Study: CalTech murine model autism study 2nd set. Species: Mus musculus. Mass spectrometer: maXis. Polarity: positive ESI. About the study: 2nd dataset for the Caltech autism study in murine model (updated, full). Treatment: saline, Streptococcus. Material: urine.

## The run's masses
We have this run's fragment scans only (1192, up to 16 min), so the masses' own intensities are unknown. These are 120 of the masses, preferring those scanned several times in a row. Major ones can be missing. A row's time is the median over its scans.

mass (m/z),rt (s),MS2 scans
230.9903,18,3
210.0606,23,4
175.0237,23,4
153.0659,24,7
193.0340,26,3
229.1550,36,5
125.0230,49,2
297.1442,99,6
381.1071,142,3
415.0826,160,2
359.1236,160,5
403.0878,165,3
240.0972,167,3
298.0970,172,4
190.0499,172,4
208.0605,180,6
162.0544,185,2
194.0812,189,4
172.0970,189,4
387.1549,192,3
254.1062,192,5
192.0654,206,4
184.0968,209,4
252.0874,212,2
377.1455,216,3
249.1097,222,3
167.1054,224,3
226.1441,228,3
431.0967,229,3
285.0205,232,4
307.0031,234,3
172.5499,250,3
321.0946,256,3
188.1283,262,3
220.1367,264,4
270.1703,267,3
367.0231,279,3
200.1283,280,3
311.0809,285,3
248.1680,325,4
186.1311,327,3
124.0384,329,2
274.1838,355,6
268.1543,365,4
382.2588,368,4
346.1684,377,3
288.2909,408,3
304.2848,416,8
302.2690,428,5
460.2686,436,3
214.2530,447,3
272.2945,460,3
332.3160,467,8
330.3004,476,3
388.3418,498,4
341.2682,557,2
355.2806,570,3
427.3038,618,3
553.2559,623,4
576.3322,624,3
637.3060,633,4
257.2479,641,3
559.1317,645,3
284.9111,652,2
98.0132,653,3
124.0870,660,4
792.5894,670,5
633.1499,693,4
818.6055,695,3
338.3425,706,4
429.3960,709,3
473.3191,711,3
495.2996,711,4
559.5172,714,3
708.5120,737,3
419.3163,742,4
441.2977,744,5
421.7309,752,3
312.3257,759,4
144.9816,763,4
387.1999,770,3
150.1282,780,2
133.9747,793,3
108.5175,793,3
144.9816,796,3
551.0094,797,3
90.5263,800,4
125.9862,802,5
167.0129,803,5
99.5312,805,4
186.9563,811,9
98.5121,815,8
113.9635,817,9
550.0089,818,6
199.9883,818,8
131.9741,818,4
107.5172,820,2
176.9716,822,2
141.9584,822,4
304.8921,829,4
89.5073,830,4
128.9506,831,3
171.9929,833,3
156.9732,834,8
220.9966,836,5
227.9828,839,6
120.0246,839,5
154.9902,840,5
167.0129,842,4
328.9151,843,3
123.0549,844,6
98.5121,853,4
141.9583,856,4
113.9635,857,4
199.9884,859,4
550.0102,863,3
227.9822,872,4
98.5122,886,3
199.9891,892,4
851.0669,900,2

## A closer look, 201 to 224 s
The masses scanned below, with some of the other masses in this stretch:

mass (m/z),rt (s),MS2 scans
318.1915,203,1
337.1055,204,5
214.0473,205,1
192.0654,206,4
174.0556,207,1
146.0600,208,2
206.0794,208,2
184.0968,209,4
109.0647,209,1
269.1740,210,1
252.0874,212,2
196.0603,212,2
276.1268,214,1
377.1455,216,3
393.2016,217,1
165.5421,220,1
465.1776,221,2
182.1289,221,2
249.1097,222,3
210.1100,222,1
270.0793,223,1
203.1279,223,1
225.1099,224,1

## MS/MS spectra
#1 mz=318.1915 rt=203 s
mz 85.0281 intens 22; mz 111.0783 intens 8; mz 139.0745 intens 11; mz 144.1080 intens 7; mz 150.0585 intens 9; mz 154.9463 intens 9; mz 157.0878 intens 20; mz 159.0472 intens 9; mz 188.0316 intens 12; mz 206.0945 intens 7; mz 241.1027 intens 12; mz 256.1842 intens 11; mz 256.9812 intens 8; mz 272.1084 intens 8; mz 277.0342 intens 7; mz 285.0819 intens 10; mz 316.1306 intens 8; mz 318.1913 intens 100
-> Ion formula probably C15H28NO6+. This spectrum alone may not be enough to confirm it.

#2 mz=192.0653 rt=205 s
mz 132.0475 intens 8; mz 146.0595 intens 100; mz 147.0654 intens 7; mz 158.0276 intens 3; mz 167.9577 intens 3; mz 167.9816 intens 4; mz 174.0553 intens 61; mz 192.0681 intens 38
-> Likely formula C10H9NO3 ([M+H]+, ion C10H10NO3+). A better scan would help confirm this.
Candidates for C10H9NO3 [M+H]+, with the chance of each:
  5-hydroxyindole-3-acetic acid, O=C(O)Cc1c[nH]c2ccc(O)cc12 (0.27)
  something else (0.73)
Assigned peaks:
  192.0681 C10H10NO3+ precursor
  174.0553 C10H8NO2+ (loss of H2O)
  146.0595 C9H8NO+ (loss of CH2O2)

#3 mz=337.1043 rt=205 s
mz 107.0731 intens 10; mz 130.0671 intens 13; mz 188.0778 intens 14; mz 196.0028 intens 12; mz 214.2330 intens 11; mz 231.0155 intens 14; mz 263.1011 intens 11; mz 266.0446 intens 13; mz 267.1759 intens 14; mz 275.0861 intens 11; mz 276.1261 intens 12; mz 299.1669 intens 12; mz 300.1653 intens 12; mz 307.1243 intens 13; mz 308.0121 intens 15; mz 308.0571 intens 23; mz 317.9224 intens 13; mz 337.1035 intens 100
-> Composition C18H18NaO5+; not identified further. Another ion of the same compound would help confirm this. Much of the strong signal is not assigned to this ion.

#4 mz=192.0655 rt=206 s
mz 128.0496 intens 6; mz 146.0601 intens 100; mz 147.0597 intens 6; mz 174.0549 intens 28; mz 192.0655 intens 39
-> Tentatively (2-oxo-2,3-dihydro-1H-indol-3-yl)acetic acid, O=C(O)CC1C(O)=Nc2ccccc21 or a related isomer (C10H9NO3, [M+H]+). Likely class: Indoles and derivatives.
Candidates for C10H9NO3 [M+H]+, with the chance of each:
  (2-oxo-2,3-dihydro-1H-indol-3-yl)acetic acid, O=C(O)CC1C(O)=Nc2ccccc21 (0.39)
  4-hydroxy-1,2-dihydroquinoline-2-carboxylic acid, O=C(O)C1C=C(O)c2ccccc2N1 (0.03)
  something else (0.58)
Assigned peaks:
  192.0655 C10H10NO3+ precursor
  174.0549 C10H8NO2+ (loss of H2O)
  146.0601 C9H8NO+ (loss of CH2O2)
  128.0496 C9H6N+ (loss of CH2O2 + H2O)

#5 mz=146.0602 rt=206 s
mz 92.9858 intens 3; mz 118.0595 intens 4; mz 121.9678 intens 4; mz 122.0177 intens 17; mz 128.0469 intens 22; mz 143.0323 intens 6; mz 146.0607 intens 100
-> Composition C9H8NO+; not identified further. May be an in-source fragment.

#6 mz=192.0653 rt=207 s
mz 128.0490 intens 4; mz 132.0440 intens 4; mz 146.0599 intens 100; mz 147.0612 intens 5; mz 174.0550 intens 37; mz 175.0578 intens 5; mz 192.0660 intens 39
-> Tentatively (2-oxo-2,3-dihydro-1H-indol-3-yl)acetic acid, O=C(O)CC1C(O)=Nc2ccccc21 or a related isomer (C10H9NO3, [M+H]+). Likely class: Indoles and derivatives.
Candidates for C10H9NO3 [M+H]+, with the chance of each:
  (2-oxo-2,3-dihydro-1H-indol-3-yl)acetic acid, O=C(O)CC1C(O)=Nc2ccccc21 (0.39)
  4-hydroxy-1,2-dihydroquinoline-2-carboxylic acid, O=C(O)C1C=C(O)c2ccccc2N1 (0.03)
  something else (0.58)
Assigned peaks:
  192.0660 C10H10NO3+ precursor
  174.0550 C10H8NO2+ (loss of H2O)
  146.0599 C9H8NO+ (loss of CH2O2)
  132.0440 C8H6NO+ (loss of C2H4O2)

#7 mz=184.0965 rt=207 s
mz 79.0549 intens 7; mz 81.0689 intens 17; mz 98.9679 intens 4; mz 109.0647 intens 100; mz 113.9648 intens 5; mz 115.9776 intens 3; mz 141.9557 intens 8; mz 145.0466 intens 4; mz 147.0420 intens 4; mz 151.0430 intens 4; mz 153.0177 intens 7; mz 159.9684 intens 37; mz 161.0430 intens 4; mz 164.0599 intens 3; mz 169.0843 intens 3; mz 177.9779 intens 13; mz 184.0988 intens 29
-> Ion formula probably C9H14NO3+.
Assigned peaks:
  184.0988 C9H14NO3+ precursor
  109.0647 C7H9O+ (loss of C2H5NO2)
  81.0689 C6H9+
  79.0549 C6H7+

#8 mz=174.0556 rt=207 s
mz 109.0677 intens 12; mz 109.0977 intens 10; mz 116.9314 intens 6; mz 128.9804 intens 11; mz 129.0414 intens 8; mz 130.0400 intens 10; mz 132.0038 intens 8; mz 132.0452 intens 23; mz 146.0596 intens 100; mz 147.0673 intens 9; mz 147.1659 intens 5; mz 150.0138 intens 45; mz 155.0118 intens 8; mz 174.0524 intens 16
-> Elutes with scan 4, and together they fit one molecule, C10H9NO3, as [M+H]+ there and [M+H-H2O]+ here. That would make the ion C10H8NO2+.
Assigned peaks:
  146.0596 C9H8NO+ (loss of CO)
  132.0452 C8H6NO+ (loss of C2H2O)

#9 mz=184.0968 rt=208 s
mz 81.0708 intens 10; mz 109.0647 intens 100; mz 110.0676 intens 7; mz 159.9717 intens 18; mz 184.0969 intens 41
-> Composition C9H14NO3+; not identified further. Likely class: Carboxylic acids and derivatives.
Assigned peaks:
  184.0969 C9H14NO3+ precursor
  109.0647 C7H9O+ (loss of C2H5NO2)
  81.0708 C6H9+

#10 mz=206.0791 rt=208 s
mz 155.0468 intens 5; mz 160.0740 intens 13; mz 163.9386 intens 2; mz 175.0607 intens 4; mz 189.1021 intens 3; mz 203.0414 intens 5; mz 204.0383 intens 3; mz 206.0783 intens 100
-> Likely formula C9H13NO3 ([M+Na]+, ion C9H13NNaO3+).

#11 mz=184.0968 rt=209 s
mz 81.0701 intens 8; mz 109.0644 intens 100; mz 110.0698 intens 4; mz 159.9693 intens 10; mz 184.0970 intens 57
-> Elutes with scan 10, and the two masses fit one molecule, C9H13NO3, as [M+Na]+ there and [M+H]+ here. So this ion is probably C9H14NO3+.
Assigned peaks:
  184.0970 C9H14NO3+ precursor
  109.0644 C7H9O+ (loss of C2H5NO2)
  81.0701 C6H9+

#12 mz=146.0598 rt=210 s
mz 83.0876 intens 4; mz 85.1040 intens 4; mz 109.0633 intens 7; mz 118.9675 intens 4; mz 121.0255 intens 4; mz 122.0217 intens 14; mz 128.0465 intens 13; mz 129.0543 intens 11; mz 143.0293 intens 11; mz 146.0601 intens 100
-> Ion formula probably C9H8NO+. May be an in-source fragment.

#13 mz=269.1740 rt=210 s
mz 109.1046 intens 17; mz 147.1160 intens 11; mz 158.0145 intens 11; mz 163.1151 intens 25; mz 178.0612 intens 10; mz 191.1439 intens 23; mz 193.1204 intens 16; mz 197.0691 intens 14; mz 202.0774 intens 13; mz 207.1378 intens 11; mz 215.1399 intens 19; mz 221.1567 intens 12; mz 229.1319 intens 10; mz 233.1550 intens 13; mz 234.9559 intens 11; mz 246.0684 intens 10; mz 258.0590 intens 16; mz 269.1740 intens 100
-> Ion formula probably C15H25O4+. This spectrum alone may not be enough to confirm it.

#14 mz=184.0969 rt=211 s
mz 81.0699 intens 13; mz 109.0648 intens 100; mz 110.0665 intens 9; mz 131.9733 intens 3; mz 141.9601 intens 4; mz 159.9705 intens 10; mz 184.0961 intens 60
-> Elutes with scan 10, and the two masses fit one molecule, C9H13NO3, as [M+Na]+ there and [M+H]+ here. That would make the ion C9H14NO3+.
Assigned peaks:
  184.0961 C9H14NO3+ precursor
  109.0648 C7H9O+ (loss of C2H5NO2)
  81.0699 C6H9+

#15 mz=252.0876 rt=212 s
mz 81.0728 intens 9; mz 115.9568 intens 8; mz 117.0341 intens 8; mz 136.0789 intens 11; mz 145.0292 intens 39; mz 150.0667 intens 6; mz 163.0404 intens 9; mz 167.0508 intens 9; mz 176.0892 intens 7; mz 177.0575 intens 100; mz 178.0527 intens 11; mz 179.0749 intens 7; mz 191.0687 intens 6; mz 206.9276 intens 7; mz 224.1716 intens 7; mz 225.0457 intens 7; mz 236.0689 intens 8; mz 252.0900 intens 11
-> Ion formula probably C12H14NO5+. A better scan would help confirm this. Much of the strong signal is not assigned to this ion.

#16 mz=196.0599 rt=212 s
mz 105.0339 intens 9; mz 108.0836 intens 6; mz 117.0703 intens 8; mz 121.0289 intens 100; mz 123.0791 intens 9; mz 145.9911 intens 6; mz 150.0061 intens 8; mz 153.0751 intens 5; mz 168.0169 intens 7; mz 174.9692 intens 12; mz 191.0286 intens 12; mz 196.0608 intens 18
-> Ion formula probably C9H10NO4+.
Assigned peaks:
  196.0608 C9H10NO4+ precursor
  121.0289 C7H5O2+ (loss of C2H5NO2)
  105.0339 C7H5O+ (loss of C2H5NO3)

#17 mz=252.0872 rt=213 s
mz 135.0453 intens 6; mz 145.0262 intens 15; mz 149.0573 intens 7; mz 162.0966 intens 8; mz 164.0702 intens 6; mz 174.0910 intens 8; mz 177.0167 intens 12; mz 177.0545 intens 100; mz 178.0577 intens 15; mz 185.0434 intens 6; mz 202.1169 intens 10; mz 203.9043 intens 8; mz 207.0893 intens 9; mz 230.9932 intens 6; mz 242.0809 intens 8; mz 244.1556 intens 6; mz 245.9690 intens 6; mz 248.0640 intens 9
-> Ion formula probably C12H14NO5+. Likely class: Carboxylic acids and derivatives.
Assigned peaks:
  185.0434 C8H9O5+ (loss of C4H5N)
  177.0545 C10H9O3+ (loss of C2H5NO2)
  174.0910 C11H12NO+ (loss of CH2O4)
  164.0702 C9H10NO2+ (loss of C3H4O3)
  135.0453 C8H7O2+

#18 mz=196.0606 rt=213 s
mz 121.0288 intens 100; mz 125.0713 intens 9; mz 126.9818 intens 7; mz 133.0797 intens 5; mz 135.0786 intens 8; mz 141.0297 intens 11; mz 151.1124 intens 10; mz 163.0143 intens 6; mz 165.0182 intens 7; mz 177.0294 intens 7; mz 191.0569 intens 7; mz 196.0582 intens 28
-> Composition C9H10NO4+; not identified further.
Assigned peaks:
  165.0182 C8H5O4+ (loss of CH5N)
  121.0288 C7H5O2+ (loss of C2H5NO2)

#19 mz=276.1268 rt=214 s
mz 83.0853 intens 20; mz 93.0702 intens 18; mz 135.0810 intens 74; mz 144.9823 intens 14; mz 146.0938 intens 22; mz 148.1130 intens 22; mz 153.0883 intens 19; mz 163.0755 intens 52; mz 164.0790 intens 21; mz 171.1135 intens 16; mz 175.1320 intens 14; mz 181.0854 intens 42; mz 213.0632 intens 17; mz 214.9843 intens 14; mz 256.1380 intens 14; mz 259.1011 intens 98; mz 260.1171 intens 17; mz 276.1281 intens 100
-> Ion formula probably C12H22NO4S+.
Assigned peaks:
  276.1281 C12H22NO4S+ precursor
  259.1011 C12H19O4S+ (loss of NH3)
  181.0854 C10H13O3+
  175.1320 C9H19O3+
  163.0755 C10H11O2+
  148.1130 C10H14N+
  144.9823 C4H3NO3S+•
  135.0810 C9H11O+
  93.0702 C7H9+
  83.0853 C6H11+

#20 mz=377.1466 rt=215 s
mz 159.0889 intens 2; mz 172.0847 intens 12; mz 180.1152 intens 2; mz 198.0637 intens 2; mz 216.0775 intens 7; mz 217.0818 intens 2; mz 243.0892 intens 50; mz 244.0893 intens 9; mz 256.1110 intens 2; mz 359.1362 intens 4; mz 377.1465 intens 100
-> Tentatively Riboflavin, Cc1cc2nc3c(=O)[nH]c(=O)nc-3n(CC(O)C(O)C(O)CO)c2cc1C (C17H20N4O6, [M+H]+). Likely class: Pteridines and derivatives.
Candidates for C17H20N4O6 [M+H]+, with the chance of each:
  Riboflavin, Cc1cc2nc3c(=O)[nH]c(=O)nc-3n(CC(O)C(O)C(O)CO)c2cc1C (0.54)
  something else (0.46)
Assigned peaks:
  377.1465 C17H21N4O6+ precursor
  359.1362 C17H19N4O5+ (loss of H2O)
  244.0893 C16H10N3+
  243.0892 C12H11N4O2+
  216.0775 C11H10N3O2+

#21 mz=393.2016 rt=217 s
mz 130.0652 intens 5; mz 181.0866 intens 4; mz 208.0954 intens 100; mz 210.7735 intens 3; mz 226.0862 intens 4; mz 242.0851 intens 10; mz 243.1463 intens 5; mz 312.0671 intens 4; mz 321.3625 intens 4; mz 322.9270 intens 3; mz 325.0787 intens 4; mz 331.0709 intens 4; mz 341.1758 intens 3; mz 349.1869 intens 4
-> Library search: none. Formula: undetermined.

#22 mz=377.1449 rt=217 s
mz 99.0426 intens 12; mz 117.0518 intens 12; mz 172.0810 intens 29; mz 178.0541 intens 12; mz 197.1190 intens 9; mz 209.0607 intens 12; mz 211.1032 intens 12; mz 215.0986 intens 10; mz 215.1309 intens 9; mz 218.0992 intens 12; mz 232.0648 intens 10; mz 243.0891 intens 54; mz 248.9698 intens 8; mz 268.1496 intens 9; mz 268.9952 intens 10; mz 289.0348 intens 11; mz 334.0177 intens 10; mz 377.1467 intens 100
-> Tentatively Riboflavin, Cc1cc2nc3c(=O)[nH]c(=O)nc-3n(CC(O)C(O)C(O)CO)c2cc1C (C17H20N4O6, [M+H]+). Likely class: Pteridines and derivatives.
Candidates for C17H20N4O6 [M+H]+, with the chance of each:
  Riboflavin, Cc1cc2nc3c(=O)[nH]c(=O)nc-3n(CC(O)C(O)C(O)CO)c2cc1C (0.61)
  Cc1ccc2c(nc3c(=O)[nH]c(=O)nc-3n2CC(O)C(O)C(O)CO)c1C (0.09)
  something else (0.30)
Assigned peaks:
  377.1467 C17H21N4O6+ precursor
  289.0348 C12H7N3O6+•
  243.0891 C12H11N4O2+
  232.0648 C15H8N2O+•
  211.1032 C5H15N4O5+
  209.0607 C14H9O2+
  197.1190 C11H17O3+

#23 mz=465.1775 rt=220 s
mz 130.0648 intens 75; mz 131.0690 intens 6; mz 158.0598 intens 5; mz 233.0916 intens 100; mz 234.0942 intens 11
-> Composition C24H25N4O6+; not identified further.
Assigned peaks:
  233.0916 C12H13N2O3+
  158.0598 C10H8NO+
  130.0648 C9H8N+

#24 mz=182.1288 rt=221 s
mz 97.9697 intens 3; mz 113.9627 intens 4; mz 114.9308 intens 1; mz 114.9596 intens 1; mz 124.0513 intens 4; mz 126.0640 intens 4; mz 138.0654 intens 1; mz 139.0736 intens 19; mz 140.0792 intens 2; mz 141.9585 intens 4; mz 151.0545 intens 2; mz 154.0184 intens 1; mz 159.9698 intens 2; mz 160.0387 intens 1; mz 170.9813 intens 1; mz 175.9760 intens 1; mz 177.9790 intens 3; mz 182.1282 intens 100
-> Ion formula probably C9H16N3O+.
Assigned peaks:
  182.1282 C9H16N3O+ precursor
  139.0736 C6H9N3O+•
  124.0513 C5H6N3O+ (loss of C4H10)

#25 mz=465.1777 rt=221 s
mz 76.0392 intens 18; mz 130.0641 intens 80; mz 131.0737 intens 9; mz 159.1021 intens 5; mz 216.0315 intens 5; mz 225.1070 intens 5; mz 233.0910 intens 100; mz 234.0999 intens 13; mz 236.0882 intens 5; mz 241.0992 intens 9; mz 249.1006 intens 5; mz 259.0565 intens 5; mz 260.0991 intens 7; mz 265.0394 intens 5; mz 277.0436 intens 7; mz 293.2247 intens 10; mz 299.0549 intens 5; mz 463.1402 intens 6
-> Composition C24H25N4O6+; not identified further.
Assigned peaks:
  299.0549 C16H11O6+
  241.0992 C14H13N2O2+
  236.0882 C7H14N3O6+
  234.0999 C12H14N2O3+•
  233.0910 C12H13N2O3+
  159.1021 C8H15O3+
  130.0641 C9H8N+
  76.0392 C2H6NO2+

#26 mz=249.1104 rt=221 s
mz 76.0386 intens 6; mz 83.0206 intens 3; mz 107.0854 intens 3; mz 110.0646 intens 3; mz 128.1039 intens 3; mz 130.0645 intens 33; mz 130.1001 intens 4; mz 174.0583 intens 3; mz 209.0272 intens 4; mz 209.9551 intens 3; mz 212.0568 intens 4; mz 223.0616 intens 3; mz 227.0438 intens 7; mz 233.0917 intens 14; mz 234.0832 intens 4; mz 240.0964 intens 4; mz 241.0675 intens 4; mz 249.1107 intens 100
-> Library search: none. Formula: undetermined.

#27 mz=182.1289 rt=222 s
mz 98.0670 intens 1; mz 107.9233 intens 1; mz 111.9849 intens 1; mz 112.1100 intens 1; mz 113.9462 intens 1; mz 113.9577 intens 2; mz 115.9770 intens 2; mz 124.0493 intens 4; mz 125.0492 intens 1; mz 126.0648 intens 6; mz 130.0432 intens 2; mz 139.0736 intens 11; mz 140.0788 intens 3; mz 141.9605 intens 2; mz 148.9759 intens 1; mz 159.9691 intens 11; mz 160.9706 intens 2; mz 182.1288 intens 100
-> Ion formula probably C9H16N3O+.

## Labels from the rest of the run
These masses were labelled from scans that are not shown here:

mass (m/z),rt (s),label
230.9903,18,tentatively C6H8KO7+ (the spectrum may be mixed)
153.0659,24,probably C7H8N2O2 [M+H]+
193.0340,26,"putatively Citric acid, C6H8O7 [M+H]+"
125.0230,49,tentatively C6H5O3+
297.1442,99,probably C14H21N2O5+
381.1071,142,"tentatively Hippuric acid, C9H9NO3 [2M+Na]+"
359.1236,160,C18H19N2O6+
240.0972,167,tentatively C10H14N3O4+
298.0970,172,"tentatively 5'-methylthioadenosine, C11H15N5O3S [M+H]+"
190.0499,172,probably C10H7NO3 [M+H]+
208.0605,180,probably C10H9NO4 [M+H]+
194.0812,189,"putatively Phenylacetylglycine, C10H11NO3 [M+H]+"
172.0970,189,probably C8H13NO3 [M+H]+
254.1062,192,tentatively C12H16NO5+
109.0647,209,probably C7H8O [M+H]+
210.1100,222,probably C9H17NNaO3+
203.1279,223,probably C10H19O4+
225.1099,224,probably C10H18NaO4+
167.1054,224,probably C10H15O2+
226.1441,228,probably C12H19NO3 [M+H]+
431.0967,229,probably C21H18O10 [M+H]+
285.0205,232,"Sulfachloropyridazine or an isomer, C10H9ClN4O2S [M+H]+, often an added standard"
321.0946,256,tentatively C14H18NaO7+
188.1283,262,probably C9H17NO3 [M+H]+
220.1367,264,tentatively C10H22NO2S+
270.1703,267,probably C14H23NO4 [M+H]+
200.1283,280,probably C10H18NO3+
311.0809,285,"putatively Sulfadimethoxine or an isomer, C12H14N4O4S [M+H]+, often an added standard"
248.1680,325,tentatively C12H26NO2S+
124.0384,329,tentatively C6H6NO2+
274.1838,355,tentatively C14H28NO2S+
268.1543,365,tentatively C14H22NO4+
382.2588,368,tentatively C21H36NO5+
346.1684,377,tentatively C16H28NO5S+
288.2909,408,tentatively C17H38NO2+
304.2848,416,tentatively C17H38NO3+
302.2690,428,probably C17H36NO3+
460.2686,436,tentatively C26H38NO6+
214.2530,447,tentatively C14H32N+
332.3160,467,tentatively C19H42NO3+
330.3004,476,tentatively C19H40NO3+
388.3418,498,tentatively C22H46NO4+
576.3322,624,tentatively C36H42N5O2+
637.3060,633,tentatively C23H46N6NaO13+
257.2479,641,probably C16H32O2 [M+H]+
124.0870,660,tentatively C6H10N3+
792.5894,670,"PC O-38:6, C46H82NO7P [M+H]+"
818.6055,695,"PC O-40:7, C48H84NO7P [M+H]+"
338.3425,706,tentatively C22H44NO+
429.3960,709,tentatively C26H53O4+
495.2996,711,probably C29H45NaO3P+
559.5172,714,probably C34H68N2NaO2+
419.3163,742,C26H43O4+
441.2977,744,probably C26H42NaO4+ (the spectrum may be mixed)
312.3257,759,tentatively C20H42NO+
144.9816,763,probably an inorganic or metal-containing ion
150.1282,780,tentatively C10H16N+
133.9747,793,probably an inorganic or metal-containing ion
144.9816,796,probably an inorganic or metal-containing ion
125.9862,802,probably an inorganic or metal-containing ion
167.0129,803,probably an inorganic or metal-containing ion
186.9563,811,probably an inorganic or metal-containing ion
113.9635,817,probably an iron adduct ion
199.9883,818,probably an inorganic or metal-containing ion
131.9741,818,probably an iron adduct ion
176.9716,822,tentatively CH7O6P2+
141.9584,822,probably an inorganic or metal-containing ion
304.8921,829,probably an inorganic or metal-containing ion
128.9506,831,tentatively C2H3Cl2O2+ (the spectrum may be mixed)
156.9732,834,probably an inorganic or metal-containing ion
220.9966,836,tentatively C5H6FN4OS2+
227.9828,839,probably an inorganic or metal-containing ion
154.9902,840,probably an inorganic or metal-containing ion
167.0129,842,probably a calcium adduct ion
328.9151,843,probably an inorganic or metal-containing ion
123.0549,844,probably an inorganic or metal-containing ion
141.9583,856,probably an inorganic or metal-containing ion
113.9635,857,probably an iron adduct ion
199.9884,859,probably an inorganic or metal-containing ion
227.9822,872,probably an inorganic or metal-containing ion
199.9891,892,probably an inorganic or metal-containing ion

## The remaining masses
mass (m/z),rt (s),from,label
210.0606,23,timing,probably [M+NH4]+ of the molecule that gives 193.0340 (putatively Citric acid)
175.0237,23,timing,probably [M+H-H2O]+ of the molecule that gives 193.0340 (putatively Citric acid)
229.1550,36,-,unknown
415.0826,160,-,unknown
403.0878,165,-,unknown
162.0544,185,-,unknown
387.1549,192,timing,probably [2M+H]+ of the molecule that gives 194.0812 (putatively Phenylacetylglycine)
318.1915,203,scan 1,tentatively C15H28NO6+
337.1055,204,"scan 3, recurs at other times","probably C18H18NaO5+ (the spectrum may be mixed) (perhaps background, or a peak's tail)"
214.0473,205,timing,"probably [M+Na]+ of the molecule that gives 192.0654 (tentatively (2-oxo-2,3-dihydro-1H-indol-3-yl)acetic acid or an isomer)"
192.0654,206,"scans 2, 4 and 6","tentatively (2-oxo-2,3-dihydro-1H-indol-3-yl)acetic acid or an isomer, C10H9NO3 [M+H]+"
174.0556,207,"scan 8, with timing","probably [M+H-H2O]+ of the molecule that gives 192.0654 (tentatively (2-oxo-2,3-dihydro-1H-indol-3-yl)acetic acid or an isomer)"
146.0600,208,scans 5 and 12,probably C9H8NO+
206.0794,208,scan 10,probably C9H13NO3 [M+Na]+
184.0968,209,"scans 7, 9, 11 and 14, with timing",probably [M+H]+ of the molecule that gives 206.0794 (C9H13NO3)
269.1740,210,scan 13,tentatively C15H25O4+
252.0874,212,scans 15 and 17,tentatively C12H14NO5+ (the spectrum may be mixed)
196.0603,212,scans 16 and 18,tentatively C9H10NO4+
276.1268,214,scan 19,tentatively C12H22NO4S+
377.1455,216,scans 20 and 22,"tentatively Riboflavin, C17H20N4O6 [M+H]+"
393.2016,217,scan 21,unknown
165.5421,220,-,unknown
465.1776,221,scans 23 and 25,C24H25N4O6+
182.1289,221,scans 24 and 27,tentatively C9H16N3O+
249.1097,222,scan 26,unknown
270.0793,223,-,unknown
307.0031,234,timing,"probably [M+Na]+ of the molecule that gives 285.0205 (Sulfachloropyridazine or an isomer), often an added standard"
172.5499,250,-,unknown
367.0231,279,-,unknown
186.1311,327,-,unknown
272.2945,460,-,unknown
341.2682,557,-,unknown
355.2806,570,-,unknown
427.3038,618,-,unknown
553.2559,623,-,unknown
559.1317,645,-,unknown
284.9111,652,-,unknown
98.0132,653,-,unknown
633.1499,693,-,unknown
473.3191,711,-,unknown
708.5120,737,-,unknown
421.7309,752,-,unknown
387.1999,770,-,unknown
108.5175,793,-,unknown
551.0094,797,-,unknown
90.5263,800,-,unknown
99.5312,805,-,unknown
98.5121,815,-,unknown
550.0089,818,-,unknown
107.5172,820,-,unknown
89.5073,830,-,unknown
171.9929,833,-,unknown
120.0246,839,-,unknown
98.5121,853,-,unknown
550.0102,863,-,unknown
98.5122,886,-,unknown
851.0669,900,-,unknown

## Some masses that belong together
- At 26 s, 3 masses probably come from one molecule, putatively Citric acid (C6H8O7): 193.0340 [M+H]+, 210.0606 [M+NH4]+ and 175.0237 [M+H-H2O]+.
- At 189 s, 2 masses probably come from one molecule, putatively Phenylacetylglycine (C10H11NO3): 194.0812 [M+H]+ and 387.1549 [2M+H]+.
- At 206 s, 3 masses probably come from one molecule, tentatively (2-oxo-2,3-dihydro-1H-indol-3-yl)acetic acid or an isomer (C10H9NO3): 192.0654 [M+H]+, 214.0473 [M+Na]+ and 174.0556 [M+H-H2O]+.
- At 208 s, 2 masses probably come from one molecule, C9H13NO3: 206.0794 [M+Na]+ and 184.0968 [M+H]+.
- At 232 s, 2 masses probably come from one molecule, Sulfachloropyridazine or an isomer (C10H9ClN4O2S), often an added standard: 285.0205 [M+H]+ and 307.0031 [M+Na]+.